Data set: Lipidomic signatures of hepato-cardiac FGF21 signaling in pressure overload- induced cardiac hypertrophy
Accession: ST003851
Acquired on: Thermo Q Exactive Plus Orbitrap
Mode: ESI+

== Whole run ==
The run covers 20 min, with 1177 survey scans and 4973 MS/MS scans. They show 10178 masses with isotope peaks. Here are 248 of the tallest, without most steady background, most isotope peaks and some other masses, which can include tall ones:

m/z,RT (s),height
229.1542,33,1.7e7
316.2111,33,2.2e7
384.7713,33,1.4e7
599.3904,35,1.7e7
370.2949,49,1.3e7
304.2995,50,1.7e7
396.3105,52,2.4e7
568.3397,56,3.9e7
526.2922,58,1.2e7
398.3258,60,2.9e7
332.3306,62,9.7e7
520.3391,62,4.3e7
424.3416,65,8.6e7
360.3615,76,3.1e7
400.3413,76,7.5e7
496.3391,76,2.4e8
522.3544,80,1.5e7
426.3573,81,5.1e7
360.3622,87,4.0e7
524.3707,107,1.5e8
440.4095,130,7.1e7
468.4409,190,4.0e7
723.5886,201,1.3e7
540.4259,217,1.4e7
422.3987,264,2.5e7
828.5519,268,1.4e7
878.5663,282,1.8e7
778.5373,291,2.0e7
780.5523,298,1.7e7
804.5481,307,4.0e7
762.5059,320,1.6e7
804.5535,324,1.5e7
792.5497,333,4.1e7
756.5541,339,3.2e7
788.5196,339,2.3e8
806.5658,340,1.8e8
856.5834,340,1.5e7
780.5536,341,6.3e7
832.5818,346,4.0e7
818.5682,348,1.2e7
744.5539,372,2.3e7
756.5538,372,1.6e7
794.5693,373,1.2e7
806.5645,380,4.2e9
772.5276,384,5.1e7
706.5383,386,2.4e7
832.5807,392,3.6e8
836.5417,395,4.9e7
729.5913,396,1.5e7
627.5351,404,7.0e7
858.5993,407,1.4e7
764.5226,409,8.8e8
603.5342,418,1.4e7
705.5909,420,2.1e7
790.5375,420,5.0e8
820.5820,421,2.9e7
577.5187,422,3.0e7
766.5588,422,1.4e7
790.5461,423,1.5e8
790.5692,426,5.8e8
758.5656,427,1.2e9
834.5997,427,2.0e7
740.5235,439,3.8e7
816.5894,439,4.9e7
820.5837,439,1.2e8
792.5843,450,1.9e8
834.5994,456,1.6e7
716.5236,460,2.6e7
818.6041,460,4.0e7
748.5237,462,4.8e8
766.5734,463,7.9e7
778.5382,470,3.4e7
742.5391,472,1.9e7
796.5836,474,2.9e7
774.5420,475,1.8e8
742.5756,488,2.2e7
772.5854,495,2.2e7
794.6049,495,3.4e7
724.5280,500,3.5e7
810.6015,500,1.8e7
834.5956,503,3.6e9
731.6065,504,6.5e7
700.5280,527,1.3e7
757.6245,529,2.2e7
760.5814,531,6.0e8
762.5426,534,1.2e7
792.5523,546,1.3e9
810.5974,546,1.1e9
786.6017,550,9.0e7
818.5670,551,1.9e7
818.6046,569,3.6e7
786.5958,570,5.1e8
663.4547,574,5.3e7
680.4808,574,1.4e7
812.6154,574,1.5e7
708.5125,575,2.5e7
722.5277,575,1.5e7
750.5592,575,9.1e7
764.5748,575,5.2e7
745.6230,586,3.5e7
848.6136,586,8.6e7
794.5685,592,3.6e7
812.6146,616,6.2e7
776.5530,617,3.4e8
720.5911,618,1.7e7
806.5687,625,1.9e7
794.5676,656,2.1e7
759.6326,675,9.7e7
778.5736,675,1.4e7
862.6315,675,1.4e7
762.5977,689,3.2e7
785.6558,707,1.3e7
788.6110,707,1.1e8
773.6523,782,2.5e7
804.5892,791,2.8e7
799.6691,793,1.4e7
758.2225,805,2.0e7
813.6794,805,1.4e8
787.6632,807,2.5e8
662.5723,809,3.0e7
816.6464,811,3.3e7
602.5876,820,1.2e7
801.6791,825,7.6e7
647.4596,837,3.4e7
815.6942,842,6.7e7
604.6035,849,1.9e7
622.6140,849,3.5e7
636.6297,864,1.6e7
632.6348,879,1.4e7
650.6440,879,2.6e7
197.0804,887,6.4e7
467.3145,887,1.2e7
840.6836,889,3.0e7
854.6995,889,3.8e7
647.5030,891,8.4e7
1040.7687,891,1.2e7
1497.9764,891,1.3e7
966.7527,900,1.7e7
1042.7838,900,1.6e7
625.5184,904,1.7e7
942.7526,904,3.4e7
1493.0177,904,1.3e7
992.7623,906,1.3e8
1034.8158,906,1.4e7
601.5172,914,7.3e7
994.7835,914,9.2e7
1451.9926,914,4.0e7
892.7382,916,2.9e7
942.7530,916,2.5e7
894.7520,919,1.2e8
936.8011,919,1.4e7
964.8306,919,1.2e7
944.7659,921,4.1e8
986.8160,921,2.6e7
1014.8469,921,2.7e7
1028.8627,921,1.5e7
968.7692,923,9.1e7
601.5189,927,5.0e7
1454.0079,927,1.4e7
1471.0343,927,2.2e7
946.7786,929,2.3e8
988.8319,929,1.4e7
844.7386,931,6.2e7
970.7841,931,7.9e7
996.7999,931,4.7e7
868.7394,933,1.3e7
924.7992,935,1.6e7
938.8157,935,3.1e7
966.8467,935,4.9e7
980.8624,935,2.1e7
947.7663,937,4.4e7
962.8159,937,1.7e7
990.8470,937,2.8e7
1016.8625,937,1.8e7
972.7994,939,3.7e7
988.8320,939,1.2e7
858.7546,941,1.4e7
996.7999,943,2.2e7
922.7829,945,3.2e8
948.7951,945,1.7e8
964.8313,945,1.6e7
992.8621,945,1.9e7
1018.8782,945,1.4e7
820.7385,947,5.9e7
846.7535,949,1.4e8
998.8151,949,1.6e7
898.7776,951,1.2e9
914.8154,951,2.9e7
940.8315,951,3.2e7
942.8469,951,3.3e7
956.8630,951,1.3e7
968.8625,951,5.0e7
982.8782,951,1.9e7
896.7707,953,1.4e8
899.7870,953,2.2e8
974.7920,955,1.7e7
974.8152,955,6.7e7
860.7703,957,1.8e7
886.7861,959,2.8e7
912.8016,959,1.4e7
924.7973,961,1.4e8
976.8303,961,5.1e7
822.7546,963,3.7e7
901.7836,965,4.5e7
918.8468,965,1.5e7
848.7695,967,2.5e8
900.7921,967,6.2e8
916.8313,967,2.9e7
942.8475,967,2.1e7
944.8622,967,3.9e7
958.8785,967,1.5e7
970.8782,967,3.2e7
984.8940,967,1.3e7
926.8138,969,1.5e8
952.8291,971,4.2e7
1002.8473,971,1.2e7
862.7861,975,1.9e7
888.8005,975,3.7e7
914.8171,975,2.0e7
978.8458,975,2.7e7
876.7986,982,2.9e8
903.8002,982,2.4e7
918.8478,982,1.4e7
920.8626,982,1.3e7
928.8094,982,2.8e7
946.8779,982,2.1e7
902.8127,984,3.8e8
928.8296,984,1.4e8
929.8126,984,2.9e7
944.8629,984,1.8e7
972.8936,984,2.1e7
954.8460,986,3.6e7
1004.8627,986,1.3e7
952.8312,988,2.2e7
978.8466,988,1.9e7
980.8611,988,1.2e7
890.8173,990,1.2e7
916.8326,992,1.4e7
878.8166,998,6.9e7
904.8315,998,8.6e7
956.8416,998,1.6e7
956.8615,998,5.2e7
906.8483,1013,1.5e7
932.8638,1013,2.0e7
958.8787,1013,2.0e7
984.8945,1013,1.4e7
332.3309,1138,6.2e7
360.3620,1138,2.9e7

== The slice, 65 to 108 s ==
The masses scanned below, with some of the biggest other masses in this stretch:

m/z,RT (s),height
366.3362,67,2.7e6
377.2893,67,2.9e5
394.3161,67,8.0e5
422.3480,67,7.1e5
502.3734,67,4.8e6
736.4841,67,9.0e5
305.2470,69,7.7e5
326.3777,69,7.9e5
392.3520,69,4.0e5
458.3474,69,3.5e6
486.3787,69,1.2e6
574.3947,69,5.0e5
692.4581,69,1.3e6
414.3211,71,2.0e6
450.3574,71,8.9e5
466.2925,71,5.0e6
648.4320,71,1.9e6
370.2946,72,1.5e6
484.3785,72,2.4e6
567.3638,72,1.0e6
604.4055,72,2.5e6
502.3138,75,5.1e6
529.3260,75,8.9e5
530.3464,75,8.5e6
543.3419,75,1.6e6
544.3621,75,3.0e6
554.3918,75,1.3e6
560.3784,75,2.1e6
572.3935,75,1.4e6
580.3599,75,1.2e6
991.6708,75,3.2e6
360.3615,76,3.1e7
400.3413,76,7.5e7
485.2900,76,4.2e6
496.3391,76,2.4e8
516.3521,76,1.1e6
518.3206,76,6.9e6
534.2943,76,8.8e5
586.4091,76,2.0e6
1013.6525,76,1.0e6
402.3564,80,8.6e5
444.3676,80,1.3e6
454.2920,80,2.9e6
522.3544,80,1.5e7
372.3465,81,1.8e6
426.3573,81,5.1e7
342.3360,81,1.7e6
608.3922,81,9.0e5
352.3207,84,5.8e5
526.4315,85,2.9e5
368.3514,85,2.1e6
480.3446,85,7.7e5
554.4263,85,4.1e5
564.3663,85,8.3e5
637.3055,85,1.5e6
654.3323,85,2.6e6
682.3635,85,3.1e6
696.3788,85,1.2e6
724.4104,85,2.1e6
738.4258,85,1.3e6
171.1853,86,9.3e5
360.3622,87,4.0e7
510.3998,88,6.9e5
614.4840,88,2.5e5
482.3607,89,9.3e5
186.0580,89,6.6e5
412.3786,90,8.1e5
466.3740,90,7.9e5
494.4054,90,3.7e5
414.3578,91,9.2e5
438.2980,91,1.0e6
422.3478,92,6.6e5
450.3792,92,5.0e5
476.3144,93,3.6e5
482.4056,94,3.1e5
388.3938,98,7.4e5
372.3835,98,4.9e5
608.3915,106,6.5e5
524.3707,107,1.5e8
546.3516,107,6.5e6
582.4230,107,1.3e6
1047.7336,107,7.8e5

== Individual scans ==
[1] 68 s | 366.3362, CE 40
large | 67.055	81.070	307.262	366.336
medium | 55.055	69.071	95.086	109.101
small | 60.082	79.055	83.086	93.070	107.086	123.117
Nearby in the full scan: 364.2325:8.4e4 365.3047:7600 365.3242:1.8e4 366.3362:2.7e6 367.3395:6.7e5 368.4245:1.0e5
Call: Tentatively the lipid FA 18:2 ester of choline (C23H44NO2, [M]+).
Annotated peaks: 55.055 = C4H7+ | 60.082 = C3H10N+ | 67.055 = C5H7+ | 69.071 = C5H9+ | 79.055 = C6H7+ | 81.070 = C6H9+ | 83.086 = C6H11+ | 93.070 = C7H9+ | 95.086 = C7H11+ | 107.086 = C8H11+ | 109.101 = C8H13+ | 123.117 = C9H15+ | 307.262 = C20H35O2+ (loss of C3H9N) | 366.336 = C23H44NO2+ precursor

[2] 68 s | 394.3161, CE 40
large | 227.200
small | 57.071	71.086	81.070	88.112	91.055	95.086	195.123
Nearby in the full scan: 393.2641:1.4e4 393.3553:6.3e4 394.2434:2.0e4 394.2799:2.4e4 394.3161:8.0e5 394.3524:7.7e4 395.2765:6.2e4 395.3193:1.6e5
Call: Ion C20H44NO6+, likely [M+NH4]+ of C20H40O6; structure open. Some main peaks are unassigned, so the spectrum may be mixed.

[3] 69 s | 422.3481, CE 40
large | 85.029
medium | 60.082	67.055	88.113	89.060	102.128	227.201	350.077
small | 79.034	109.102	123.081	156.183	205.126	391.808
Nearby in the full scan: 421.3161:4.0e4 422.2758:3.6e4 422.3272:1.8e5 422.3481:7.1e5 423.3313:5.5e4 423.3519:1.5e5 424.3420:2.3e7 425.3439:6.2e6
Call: Tentative formulas, best first: C22H48NO6+ 0.70. If C22H48NO6+: assigned ions: 227.201 C14H27O2+, 123.081 C8H11O+, 109.102 C8H13+, 85.029 C4H5O2+, 67.055 C5H7+.

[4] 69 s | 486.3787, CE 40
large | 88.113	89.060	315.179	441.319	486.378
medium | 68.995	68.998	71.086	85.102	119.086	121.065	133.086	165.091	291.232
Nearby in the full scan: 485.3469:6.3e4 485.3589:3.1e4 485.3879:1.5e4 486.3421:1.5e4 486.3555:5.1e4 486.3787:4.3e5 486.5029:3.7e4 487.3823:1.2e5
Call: Tentative composition C27H52NO6+.
Annotated peaks: 68.998 = C3HO2+ | 71.086 = C5H11+ | 85.102 = C6H13+ | 119.086 = C9H11+ | 121.065 = C8H9O+ | 165.091 = C10H13O2+ | 315.179 = C16H27O6+ | 486.378 = C27H52NO6+ precursor

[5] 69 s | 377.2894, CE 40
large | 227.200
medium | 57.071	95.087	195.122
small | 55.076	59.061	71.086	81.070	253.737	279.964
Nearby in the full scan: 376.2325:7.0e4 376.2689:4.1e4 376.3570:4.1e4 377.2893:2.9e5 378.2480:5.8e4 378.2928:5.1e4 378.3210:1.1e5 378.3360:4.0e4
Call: Comes out with scan 2, and together they fit one molecule, C20H40O6, as [M+NH4]+ there and [M+H]+ here. Tentatively 2-[2-[2-(2-hydroxyethoxy)ethoxy]ethoxy]ethyl dodecanoate, CCCCCCCCCCCC(=O)OCCOCCOCCOCCO or a related isomer (C20H40O6, [M+H]+).
Annotated peaks: 57.071 = C4H9+ | 71.086 = C5H11+ | 81.070 = C6H9+ | 95.087 = C7H11+ | 227.200 = C14H27O2+

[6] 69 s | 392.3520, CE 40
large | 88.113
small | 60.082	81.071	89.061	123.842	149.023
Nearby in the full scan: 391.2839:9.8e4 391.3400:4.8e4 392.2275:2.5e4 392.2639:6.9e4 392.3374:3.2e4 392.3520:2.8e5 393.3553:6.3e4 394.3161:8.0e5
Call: Tentative composition C25H46NO2+.
Annotated peaks: 60.082 = C3H10N+ | 88.113 = C5H14N+

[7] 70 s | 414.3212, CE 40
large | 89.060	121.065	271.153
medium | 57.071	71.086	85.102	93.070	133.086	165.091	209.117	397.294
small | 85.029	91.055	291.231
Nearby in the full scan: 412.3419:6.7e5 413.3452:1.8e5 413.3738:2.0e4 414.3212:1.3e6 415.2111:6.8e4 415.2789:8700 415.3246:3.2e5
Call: Ion C23H44NO5+, likely [M+NH4]+ of C23H40O5; structure open.
Annotated peaks: 57.071 = C4H9+ | 71.086 = C5H11+ | 85.029 = C4H5O2+ | 85.102 = C6H13+ | 91.055 = C7H7+ | 93.070 = C7H9+ | 121.065 = C8H9O+ | 165.091 = C10H13O2+ | 271.153 = C14H23O5+ | 397.294 = C23H41O5+ (loss of NH3)

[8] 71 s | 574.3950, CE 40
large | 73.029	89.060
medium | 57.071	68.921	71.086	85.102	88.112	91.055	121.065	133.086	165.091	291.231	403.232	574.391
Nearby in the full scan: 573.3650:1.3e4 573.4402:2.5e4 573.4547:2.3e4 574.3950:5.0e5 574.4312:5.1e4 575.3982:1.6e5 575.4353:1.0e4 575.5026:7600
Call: Tentatively CCCCCCCCCc1ccc(OCCOCCOCCOCCOCCOCCOCCC(=O)O)cc1 or a related isomer (C30H52O9, [M+NH4]+).
Annotated peaks: 57.071 = C4H9+ | 71.086 = C5H11+ | 73.029 = C3H5O2+ | 85.102 = C6H13+ | 89.060 = C4H9O2+ | 91.055 = C7H7+ | 121.065 = C8H9O+ | 133.086 = C6H13O3+ | 165.091 = C10H13O2+ | 291.231 = C19H31O2+ | 403.232 = C20H35O8+ | 574.391 = C30H56NO9+ precursor
Ranked candidates for C30H52O9 [M+NH4]+: CCCCCCCCCc1ccc(OCCOCCOCCOCCOCCOCCOCCC(=O)O)cc1 0.21 | CCCCCCCCCc1ccc(OCCOCCOCCOCCOCCOCCOCCOC=O)cc1 (in silico) 0.05 | something else 0.74

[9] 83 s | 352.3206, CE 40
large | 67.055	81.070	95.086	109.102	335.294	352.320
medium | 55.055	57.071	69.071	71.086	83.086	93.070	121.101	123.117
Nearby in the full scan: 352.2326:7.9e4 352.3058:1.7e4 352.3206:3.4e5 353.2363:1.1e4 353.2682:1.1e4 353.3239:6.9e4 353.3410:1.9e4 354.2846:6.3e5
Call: Tentatively the lipid FA 22:3 (C22H38O2, [M+NH4]+).
Annotated peaks: 55.055 = C4H7+ | 57.071 = C4H9+ | 67.055 = C5H7+ | 69.071 = C5H9+ | 71.086 = C5H11+ | 81.070 = C6H9+ | 83.086 = C6H11+ | 93.070 = C7H9+ | 95.086 = C7H11+ | 109.102 = C8H13+ | 121.101 = C9H13+ | 123.117 = C9H15+ | 335.294 = C22H39O2+ (loss of NH3) | 352.320 = C22H42NO2+ precursor

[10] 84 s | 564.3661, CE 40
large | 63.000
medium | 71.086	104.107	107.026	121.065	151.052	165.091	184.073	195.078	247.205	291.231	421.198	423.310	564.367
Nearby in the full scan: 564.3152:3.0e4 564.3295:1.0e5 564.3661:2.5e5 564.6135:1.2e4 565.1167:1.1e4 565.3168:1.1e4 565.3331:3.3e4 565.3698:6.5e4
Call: Tentative composition C29H55ClNO7+.
Annotated peaks: 63.000 = C2H4Cl+ | 71.086 = C5H11+ | 107.026 = C4H8ClO+ | 121.065 = C8H9O+ | 151.052 = C6H12ClO2+ | 165.091 = C10H13O2+ | 195.078 = C8H16ClO3+ | 247.205 = C17H27O+ | 291.231 = C19H31O2+ | 421.198 = C20H34ClO7+ | 564.367 = C29H55ClNO7+ precursor

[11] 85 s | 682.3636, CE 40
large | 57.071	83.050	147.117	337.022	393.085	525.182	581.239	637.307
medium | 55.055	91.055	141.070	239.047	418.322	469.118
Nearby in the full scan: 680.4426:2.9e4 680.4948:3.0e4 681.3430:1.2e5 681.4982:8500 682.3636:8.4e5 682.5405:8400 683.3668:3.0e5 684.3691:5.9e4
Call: Mass differences fit C2H7N to 637.307. By mass alone: 147.117 C11H15+, 141.070 C11H9+, 91.055 C7H7+, 83.050 C5H7O+, 57.071 C4H9+, 55.055 C4H7+.

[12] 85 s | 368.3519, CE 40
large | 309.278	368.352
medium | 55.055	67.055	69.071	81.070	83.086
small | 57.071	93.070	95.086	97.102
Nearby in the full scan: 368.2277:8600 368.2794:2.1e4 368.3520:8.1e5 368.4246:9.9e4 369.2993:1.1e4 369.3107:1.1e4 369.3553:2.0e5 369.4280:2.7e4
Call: Tentatively the lipid FA 18:1 ester of choline (C23H46NO2, [M]+).
Annotated peaks: 55.055 = C4H7+ | 57.071 = C4H9+ | 67.055 = C5H7+ | 69.071 = C5H9+ | 81.070 = C6H9+ | 83.086 = C6H11+ | 95.086 = C7H11+ | 97.102 = C7H13+ | 309.278 = C20H37O2+ (loss of C3H9N) | 368.352 = C23H46NO2+ precursor

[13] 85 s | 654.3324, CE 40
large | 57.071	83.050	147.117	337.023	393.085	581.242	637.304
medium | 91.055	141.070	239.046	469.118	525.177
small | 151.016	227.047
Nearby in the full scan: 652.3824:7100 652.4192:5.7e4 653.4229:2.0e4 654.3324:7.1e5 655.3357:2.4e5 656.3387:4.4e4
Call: [M+NH4]+ of C33H50O8P2; best candidate, uncertain: CC(C)(C)c1ccc(OP2(=O)OCC3(CO2)COP(=O)(Oc2ccc(C(C)(C)C)cc2C(C)(C)C)OC3)c(C(C)(C)C)c1.
Annotated peaks: 57.071 = C4H9+ | 83.050 = C5H7O+ | 91.055 = C7H7+ | 141.070 = C11H9+ | 147.117 = C11H15+ | 151.016 = C4H8O4P+ | 227.047 = C10H12O4P+ | 239.046 = C4H17O7P2+ | 469.118 = C21H27O8P2+ | 581.242 = C29H43O8P2+ (loss of C4H11N) | 637.304 = C33H51O8P2+ (loss of NH3)
Ranked candidates for C33H50O8P2 [M+NH4]+: CC(C)(C)c1ccc(OP2(=O)OCC3(CO2)COP(=O)(Oc2ccc(C(C)(C)C)cc2C(C)(C)C)OC3)c(C(C)(C)C)c1 0.51 | something else 0.49

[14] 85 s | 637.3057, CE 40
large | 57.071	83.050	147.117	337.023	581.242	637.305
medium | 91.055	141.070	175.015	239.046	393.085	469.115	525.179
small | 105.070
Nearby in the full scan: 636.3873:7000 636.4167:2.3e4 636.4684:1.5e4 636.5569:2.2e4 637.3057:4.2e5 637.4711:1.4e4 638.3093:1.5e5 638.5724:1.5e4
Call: Comes out with scan 13, and the two masses fit one molecule, C33H50O8P2, as [M+NH4]+ there and [M+H]+ here. That would make the ion C33H51O8P2+.
Annotated peaks: 57.071 = C4H9+ | 83.050 = C5H7O+ | 91.055 = C7H7+ | 105.070 = C8H9+ | 141.070 = C11H9+ | 147.117 = C11H15+ | 175.015 = C6H8O4P+ | 393.085 = C15H23O8P2+ | 525.179 = C25H35O8P2+ | 581.242 = C29H43O8P2+ (loss of C4H8) | 637.305 = C33H51O8P2+ precursor
Ranked candidates for C33H50O8P2 [M+H]+: CC(C)(C)c1ccc(OP2(=O)OCC3(CO2)COP(=O)(Oc2ccc(C(C)(C)C)cc2C(C)(C)C)OC3)c(C(C)(C)C)c1 0.49 | something else 0.51

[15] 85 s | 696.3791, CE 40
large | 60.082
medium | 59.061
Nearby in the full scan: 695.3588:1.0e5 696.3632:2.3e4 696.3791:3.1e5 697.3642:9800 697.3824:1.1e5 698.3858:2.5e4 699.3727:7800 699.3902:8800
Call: By mass alone: 60.082 C3H10N+, 59.061 C2H7N2+.

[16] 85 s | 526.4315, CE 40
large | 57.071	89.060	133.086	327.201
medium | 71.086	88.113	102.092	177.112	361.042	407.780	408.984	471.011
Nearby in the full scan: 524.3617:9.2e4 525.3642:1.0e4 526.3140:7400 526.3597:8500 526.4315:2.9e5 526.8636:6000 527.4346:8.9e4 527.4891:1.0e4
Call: Tentatively CCCCCCCCCCCCCOCCOCCOCCOCCOCCOCCOCCO or a related isomer (C27H56O8, [M+NH4]+). Likely class: Organooxygen compounds.
Annotated peaks: 57.071 = C4H9+ | 71.086 = C5H11+ | 327.201 = C14H31O8+

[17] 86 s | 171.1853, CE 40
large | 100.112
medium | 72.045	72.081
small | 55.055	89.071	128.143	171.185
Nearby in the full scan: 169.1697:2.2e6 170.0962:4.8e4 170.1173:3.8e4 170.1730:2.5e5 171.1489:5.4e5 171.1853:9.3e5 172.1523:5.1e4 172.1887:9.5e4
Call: Ion C10H23N2+, likely [M+H]+ of C10H22N2; structure open.
Annotated peaks: 55.055 = C4H7+ | 72.081 = C4H10N+ (loss of C6H13N) | 100.112 = C6H14N+ (loss of C4H9N) | 128.143 = C8H18N+ (loss of C2H5N) | 171.185 = C10H23N2+ precursor

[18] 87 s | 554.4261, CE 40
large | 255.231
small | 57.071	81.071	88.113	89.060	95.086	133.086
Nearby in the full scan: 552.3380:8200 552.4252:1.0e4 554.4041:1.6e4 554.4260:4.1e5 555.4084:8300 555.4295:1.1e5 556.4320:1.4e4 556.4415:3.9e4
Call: Tentatively CCCCCCCCCCCCCC(=O)OCCOCCOCCOCCOCCOCCOCCO or a related isomer (C28H56O9, [M+NH4]+).
Annotated peaks: 57.071 = C4H9+ | 81.071 = C6H9+ | 89.060 = C4H9O2+ | 133.086 = C6H13O3+ | 255.231 = C16H31O2+

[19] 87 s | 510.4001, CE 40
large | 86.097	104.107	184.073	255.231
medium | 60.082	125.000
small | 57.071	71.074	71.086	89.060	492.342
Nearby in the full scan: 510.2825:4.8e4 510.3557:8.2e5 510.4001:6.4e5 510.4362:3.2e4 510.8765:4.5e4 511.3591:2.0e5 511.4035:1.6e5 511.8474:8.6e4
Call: By mass alone: 104.107 C5H14NO+, 86.097 C5H12N+, 60.082 C3H10N+, 57.071 C4H9+. Possible markers: 104.107 (choline). The spectrum may be mixed.

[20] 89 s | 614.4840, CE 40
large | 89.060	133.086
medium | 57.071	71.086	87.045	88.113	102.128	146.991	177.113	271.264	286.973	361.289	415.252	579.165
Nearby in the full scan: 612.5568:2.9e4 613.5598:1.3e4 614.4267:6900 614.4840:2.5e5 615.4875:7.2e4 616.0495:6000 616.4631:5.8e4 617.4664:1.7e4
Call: Ion C31H68NO10+, likely [M+NH4]+ of C31H64O10; structure open.
Annotated peaks: 57.071 = C4H9+ | 71.086 = C5H11+ | 87.045 = C4H7O2+ | 89.060 = C4H9O2+ | 133.086 = C6H13O3+ | 177.113 = C8H17O4+ | 271.264 = C17H35O2+
Ranked candidates for C31H64O10 [M+NH4]+: CCCCCCCCCCCCCOCCOCCOCCOCCOCCOCCOCCOCCOCCO 0.19 | something else 0.81

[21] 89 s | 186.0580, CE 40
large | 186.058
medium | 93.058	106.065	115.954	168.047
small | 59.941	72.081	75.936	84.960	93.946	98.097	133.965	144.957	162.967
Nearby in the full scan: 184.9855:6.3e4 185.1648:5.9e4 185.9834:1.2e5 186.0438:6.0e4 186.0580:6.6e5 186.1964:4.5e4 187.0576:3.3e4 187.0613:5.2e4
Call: Tentative composition C8H12NO2S+. This spectrum alone may not be enough to confirm it.
Annotated peaks: 72.081 = C4H10N+ | 93.058 = C6H7N+• | 98.097 = C6H12N+ (loss of C2O2S) | 106.065 = C7H8N+ (loss of CH4O2S) | 168.047 = C8H10NOS+ (loss of H2O) | 186.058 = C8H12NO2S+ precursor

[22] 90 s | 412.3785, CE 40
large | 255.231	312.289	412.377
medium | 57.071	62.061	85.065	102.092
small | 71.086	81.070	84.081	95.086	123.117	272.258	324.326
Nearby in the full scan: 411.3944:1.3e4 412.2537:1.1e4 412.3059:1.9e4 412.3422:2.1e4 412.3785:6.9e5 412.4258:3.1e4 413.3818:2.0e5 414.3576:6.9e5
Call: Tentative composition C25H50NO3+.

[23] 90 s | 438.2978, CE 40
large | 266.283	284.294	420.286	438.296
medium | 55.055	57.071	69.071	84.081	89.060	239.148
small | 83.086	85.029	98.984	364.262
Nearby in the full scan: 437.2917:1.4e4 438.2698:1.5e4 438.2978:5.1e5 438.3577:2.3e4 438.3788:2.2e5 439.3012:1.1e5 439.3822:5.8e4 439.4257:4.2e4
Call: By mass alone: 89.060 C4H9O2+, 85.029 C4H5O2+, 84.081 C5H10N+, 83.086 C6H11+, 69.071 C5H9+, 57.071 C4H9+, 55.055 C4H7+. Possible markers: 89.060 (polyethylene glycol unit), 84.081 (lysine or pipecolate immonium).

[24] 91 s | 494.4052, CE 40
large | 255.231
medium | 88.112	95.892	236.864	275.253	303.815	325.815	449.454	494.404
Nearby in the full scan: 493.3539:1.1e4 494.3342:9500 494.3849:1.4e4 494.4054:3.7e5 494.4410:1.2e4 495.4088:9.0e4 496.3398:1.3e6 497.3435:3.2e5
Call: Tentative composition C26H56NO7+. This ion alone may not settle the call.

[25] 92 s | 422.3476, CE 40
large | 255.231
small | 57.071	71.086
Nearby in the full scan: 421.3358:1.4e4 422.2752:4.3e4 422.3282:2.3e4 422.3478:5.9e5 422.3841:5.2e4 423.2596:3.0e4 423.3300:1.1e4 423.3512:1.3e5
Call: The ion is C22H48NO6+. Some main peaks are unassigned, so the spectrum may be mixed.

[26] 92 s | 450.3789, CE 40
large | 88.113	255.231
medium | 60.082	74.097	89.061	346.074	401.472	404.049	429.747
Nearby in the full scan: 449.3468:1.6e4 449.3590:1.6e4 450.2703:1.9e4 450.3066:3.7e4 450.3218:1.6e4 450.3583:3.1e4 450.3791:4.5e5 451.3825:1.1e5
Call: By mass alone: 89.061 C4H9O2+, 88.113 C5H14N+, 74.097 C4H12N+, 60.082 C3H10N+. Possible markers: 89.061 (polyethylene glycol unit). Tentative formulas, best first: C24H52NO6+ 0.23.

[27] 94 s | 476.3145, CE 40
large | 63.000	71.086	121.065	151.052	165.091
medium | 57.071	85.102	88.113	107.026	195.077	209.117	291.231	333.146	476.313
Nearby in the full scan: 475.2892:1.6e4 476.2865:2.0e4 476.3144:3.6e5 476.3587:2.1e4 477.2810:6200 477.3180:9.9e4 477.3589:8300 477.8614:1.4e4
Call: By mass alone: 88.113 C5H14N+, 85.102 C6H13+, 71.086 C5H11+, 57.071 C4H9+. Tentative formulas, best first: C24H47NO6P+ 0.42; C25H47ClNO5+ 0.12.

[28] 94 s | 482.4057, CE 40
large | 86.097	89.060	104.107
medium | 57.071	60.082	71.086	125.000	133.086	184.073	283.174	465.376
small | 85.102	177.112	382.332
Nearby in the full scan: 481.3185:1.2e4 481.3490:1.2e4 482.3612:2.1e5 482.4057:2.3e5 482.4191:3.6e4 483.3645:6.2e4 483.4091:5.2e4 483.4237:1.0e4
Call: Tentative composition C25H56NO7+. The spectrum may be mixed.
Annotated peaks: 57.071 = C4H9+ | 71.086 = C5H11+ | 85.102 = C6H13+ | 382.332 = C23H44NO3+

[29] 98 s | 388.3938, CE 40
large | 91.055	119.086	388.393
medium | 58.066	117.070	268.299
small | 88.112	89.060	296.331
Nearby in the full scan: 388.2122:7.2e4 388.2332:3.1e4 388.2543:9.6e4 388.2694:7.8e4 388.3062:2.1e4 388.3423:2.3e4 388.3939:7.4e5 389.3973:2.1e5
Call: Likely N-Benzyldimethylstearyl ammonium, CCCCCCCCCCCCCCCCCC[N+](C)(C)Cc1ccccc1 or a close isomer (C27H50N, [M]+). Likely class: Benzene and substituted derivatives.
Annotated peaks: 58.066 = C3H8N+ | 88.112 = C5H14N+ | 91.055 = C7H7+ | 117.070 = C9H9+ | 119.086 = C9H11+ | 296.331 = C20H42N+ (loss of C7H8) | 388.393 = C27H50N+ precursor

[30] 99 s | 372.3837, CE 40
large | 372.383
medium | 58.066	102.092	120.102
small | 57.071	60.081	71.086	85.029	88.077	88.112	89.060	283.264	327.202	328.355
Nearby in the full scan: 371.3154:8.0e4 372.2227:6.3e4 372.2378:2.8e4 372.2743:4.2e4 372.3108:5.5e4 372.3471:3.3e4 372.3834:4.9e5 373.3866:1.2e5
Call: Tentative composition C23H50NO2+.
Annotated peaks: 57.071 = C4H9+ | 58.066 = C3H8N+ | 60.081 = C3H10N+ | 71.086 = C5H11+ | 88.077 = C4H10NO+ | 88.112 = C5H14N+ | 102.092 = C5H12NO+ | 120.102 = C5H14NO2+ | 372.383 = C23H50NO2+ precursor

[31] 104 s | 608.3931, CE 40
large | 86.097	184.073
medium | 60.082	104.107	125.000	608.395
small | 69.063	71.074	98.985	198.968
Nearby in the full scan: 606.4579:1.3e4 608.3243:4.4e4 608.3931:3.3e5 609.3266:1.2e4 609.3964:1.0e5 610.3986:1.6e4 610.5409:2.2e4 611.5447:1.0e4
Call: Tentatively the lipid PC 22:1;O (C30H58NO9P, [M+H]+).
Annotated peaks: 60.082 = C3H10N+ | 86.097 = C5H12N+ | 104.107 = C5H14NO+ | 125.000 = C2H6O4P+ | 184.073 = C5H15NO4P+ | 608.395 = C30H59NO9P+ precursor

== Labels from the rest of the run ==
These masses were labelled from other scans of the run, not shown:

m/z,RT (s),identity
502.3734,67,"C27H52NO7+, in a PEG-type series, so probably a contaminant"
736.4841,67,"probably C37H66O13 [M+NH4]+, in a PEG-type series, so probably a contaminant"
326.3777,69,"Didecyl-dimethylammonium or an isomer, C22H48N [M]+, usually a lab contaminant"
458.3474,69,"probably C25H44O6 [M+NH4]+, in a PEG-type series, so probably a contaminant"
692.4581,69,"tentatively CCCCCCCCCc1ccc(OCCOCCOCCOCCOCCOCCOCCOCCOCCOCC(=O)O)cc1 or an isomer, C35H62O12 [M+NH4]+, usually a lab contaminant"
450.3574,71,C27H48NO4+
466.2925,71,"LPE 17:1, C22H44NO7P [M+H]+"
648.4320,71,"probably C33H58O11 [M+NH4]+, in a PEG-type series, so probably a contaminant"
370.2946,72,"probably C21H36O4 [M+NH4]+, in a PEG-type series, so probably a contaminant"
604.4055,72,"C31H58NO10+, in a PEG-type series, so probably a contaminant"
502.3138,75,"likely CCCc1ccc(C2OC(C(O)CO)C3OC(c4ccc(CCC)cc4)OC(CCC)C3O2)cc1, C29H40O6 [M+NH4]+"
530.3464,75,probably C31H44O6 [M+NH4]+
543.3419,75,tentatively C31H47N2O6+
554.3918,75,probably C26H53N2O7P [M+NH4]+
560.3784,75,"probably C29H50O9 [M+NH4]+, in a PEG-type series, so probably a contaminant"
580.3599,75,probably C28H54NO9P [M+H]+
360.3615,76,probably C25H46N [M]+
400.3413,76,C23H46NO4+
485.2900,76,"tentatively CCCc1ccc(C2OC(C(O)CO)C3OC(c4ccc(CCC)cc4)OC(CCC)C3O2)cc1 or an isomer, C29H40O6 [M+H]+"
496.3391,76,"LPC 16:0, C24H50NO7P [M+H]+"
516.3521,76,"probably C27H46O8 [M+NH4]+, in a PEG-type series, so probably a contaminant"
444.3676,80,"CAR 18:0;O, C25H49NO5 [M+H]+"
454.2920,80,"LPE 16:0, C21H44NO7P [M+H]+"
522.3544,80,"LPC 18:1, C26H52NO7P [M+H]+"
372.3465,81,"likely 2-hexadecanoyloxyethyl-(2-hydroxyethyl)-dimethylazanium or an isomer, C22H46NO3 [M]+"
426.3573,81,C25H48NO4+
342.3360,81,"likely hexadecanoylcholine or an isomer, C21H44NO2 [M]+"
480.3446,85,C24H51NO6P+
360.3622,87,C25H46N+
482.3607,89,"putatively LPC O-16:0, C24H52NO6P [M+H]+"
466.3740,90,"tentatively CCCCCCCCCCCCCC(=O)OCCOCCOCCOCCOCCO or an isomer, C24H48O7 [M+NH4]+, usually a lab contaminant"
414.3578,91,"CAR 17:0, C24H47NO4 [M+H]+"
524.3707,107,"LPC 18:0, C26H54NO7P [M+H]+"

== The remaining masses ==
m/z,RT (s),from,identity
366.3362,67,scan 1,"tentatively FA 18:2 ester of choline, C23H44NO2 [M]+"
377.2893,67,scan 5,"tentatively 2-[2-[2-(2-hydroxyethoxy)ethoxy]ethoxy]ethyl dodecanoate or an isomer, C20H40O6 [M+H]+, usually a lab contaminant"
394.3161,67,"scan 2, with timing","probably [M+NH4]+ of the molecule that gives 377.2893 (C20H40O6), usually a lab contaminant"
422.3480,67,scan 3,unassigned
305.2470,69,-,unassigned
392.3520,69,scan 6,tentatively C25H46NO2+
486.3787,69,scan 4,tentatively C27H52NO6+
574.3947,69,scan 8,"tentatively CCCCCCCCCc1ccc(OCCOCCOCCOCCOCCOCCOCCC(=O)O)cc1 or an isomer, C30H52O9 [M+NH4]+, usually a lab contaminant"
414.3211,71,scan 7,"probably C23H40O5 [M+NH4]+, in a PEG-type series, so probably a contaminant"
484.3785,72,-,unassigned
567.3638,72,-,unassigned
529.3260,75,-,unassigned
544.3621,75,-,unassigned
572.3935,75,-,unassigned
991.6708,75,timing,probably [2M+H]+ of the molecule that gives 496.3391 (LPC 16:0)
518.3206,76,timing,probably [M+Na]+ of the molecule that gives 496.3391 (LPC 16:0)
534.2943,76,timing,probably [M+K]+ of the molecule that gives 496.3391 (LPC 16:0)
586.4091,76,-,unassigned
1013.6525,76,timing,probably [2M+Na]+ of the molecule that gives 496.3391 (LPC 16:0)
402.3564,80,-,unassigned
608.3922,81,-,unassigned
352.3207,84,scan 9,"tentatively FA 22:3, C22H38O2 [M+NH4]+"
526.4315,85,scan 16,"tentatively CCCCCCCCCCCCCOCCOCCOCCOCCOCCOCCOCCO or an isomer, C27H56O8 [M+NH4]+, usually a lab contaminant"
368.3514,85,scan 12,"tentatively FA 18:1 ester of choline, C23H46NO2 [M]+"
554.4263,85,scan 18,"tentatively CCCCCCCCCCCCCC(=O)OCCOCCOCCOCCOCCOCCOCCO or an isomer, C28H56O9 [M+NH4]+, usually a lab contaminant"
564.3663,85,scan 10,tentatively C29H55ClNO7+
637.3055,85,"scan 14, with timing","probably [M+H]+ of the molecule that gives 654.3323 (C33H50O8P2), usually a lab contaminant"
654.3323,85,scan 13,"tentatively CC(C)(C)c1ccc(OP2(=O)OCC3(CO2)COP(=O)(Oc2ccc(C(C)(C)C)cc2C(C)(C)C)OC3)c(C(C)(C)C)c1, C33H50O8P2 [M+NH4]+, usually a lab contaminant"
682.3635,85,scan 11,unassigned
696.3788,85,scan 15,unassigned
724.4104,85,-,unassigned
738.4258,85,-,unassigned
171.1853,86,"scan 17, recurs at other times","probably C10H22N2 [M+H]+ (perhaps background, or a peak's tail)"
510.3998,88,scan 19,unassigned
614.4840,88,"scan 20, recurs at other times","probably C31H64O10 [M+NH4]+ (perhaps background, or a peak's tail)"
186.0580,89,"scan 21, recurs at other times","tentatively C8H12NO2S+ (perhaps background, or a peak's tail)"
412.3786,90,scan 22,tentatively C25H50NO3+
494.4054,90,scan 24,tentatively C26H56NO7+
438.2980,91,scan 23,unassigned
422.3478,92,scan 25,probably C22H48NO6+ (the spectrum may be mixed)
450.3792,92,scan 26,unassigned
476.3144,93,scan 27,unassigned
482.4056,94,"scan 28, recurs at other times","tentatively C25H56NO7+ (the spectrum may be mixed) (perhaps background, or a peak's tail)"
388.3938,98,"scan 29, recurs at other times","likely N-Benzyldimethylstearyl ammonium or an isomer, C27H50N [M]+, usually a lab contaminant (perhaps background, or a peak's tail)"
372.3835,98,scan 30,tentatively C23H50NO2+
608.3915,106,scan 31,"tentatively PC 22:1;O, C30H58NO9P [M+H]+"
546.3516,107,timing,probably [M+Na]+ of the molecule that gives 524.3707 (LPC 18:0)
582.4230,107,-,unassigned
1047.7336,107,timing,probably [2M+H]+ of the molecule that gives 524.3707 (LPC 18:0)

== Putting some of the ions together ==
- At 67 s, 2 masses probably come from one molecule, tentatively 2-[2-[2-(2-hydroxyethoxy)ethoxy]ethoxy]ethyl dodecanoate or an isomer (C20H40O6), usually a lab contaminant: 377.2893 [M+H]+ and 394.3161 [M+NH4]+.
- At 76 s, 5 masses probably come from one molecule, LPC 16:0 (C24H50NO7P): 496.3391 [M+H]+, 518.3206 [M+Na]+, 534.2943 [M+K]+, 991.6708 [2M+H]+ and 1013.6525 [2M+Na]+.
- At 85 s, 2 masses probably come from one molecule, tentatively CC(C)(C)c1ccc(OP2(=O)OCC3(CO2)COP(=O)(Oc2ccc(C(C)(C)C)cc2C(C)(C)C)OC3)c(C(C)(C)C)c1 (C33H50O8P2), usually a lab contaminant: 654.3323 [M+NH4]+ and 637.3055 [M+H]+.
- At 107 s, 3 masses probably come from one molecule, LPC 18:0 (C26H54NO7P): 524.3707 [M+H]+, 546.3516 [M+Na]+ and 1047.7336 [2M+H]+.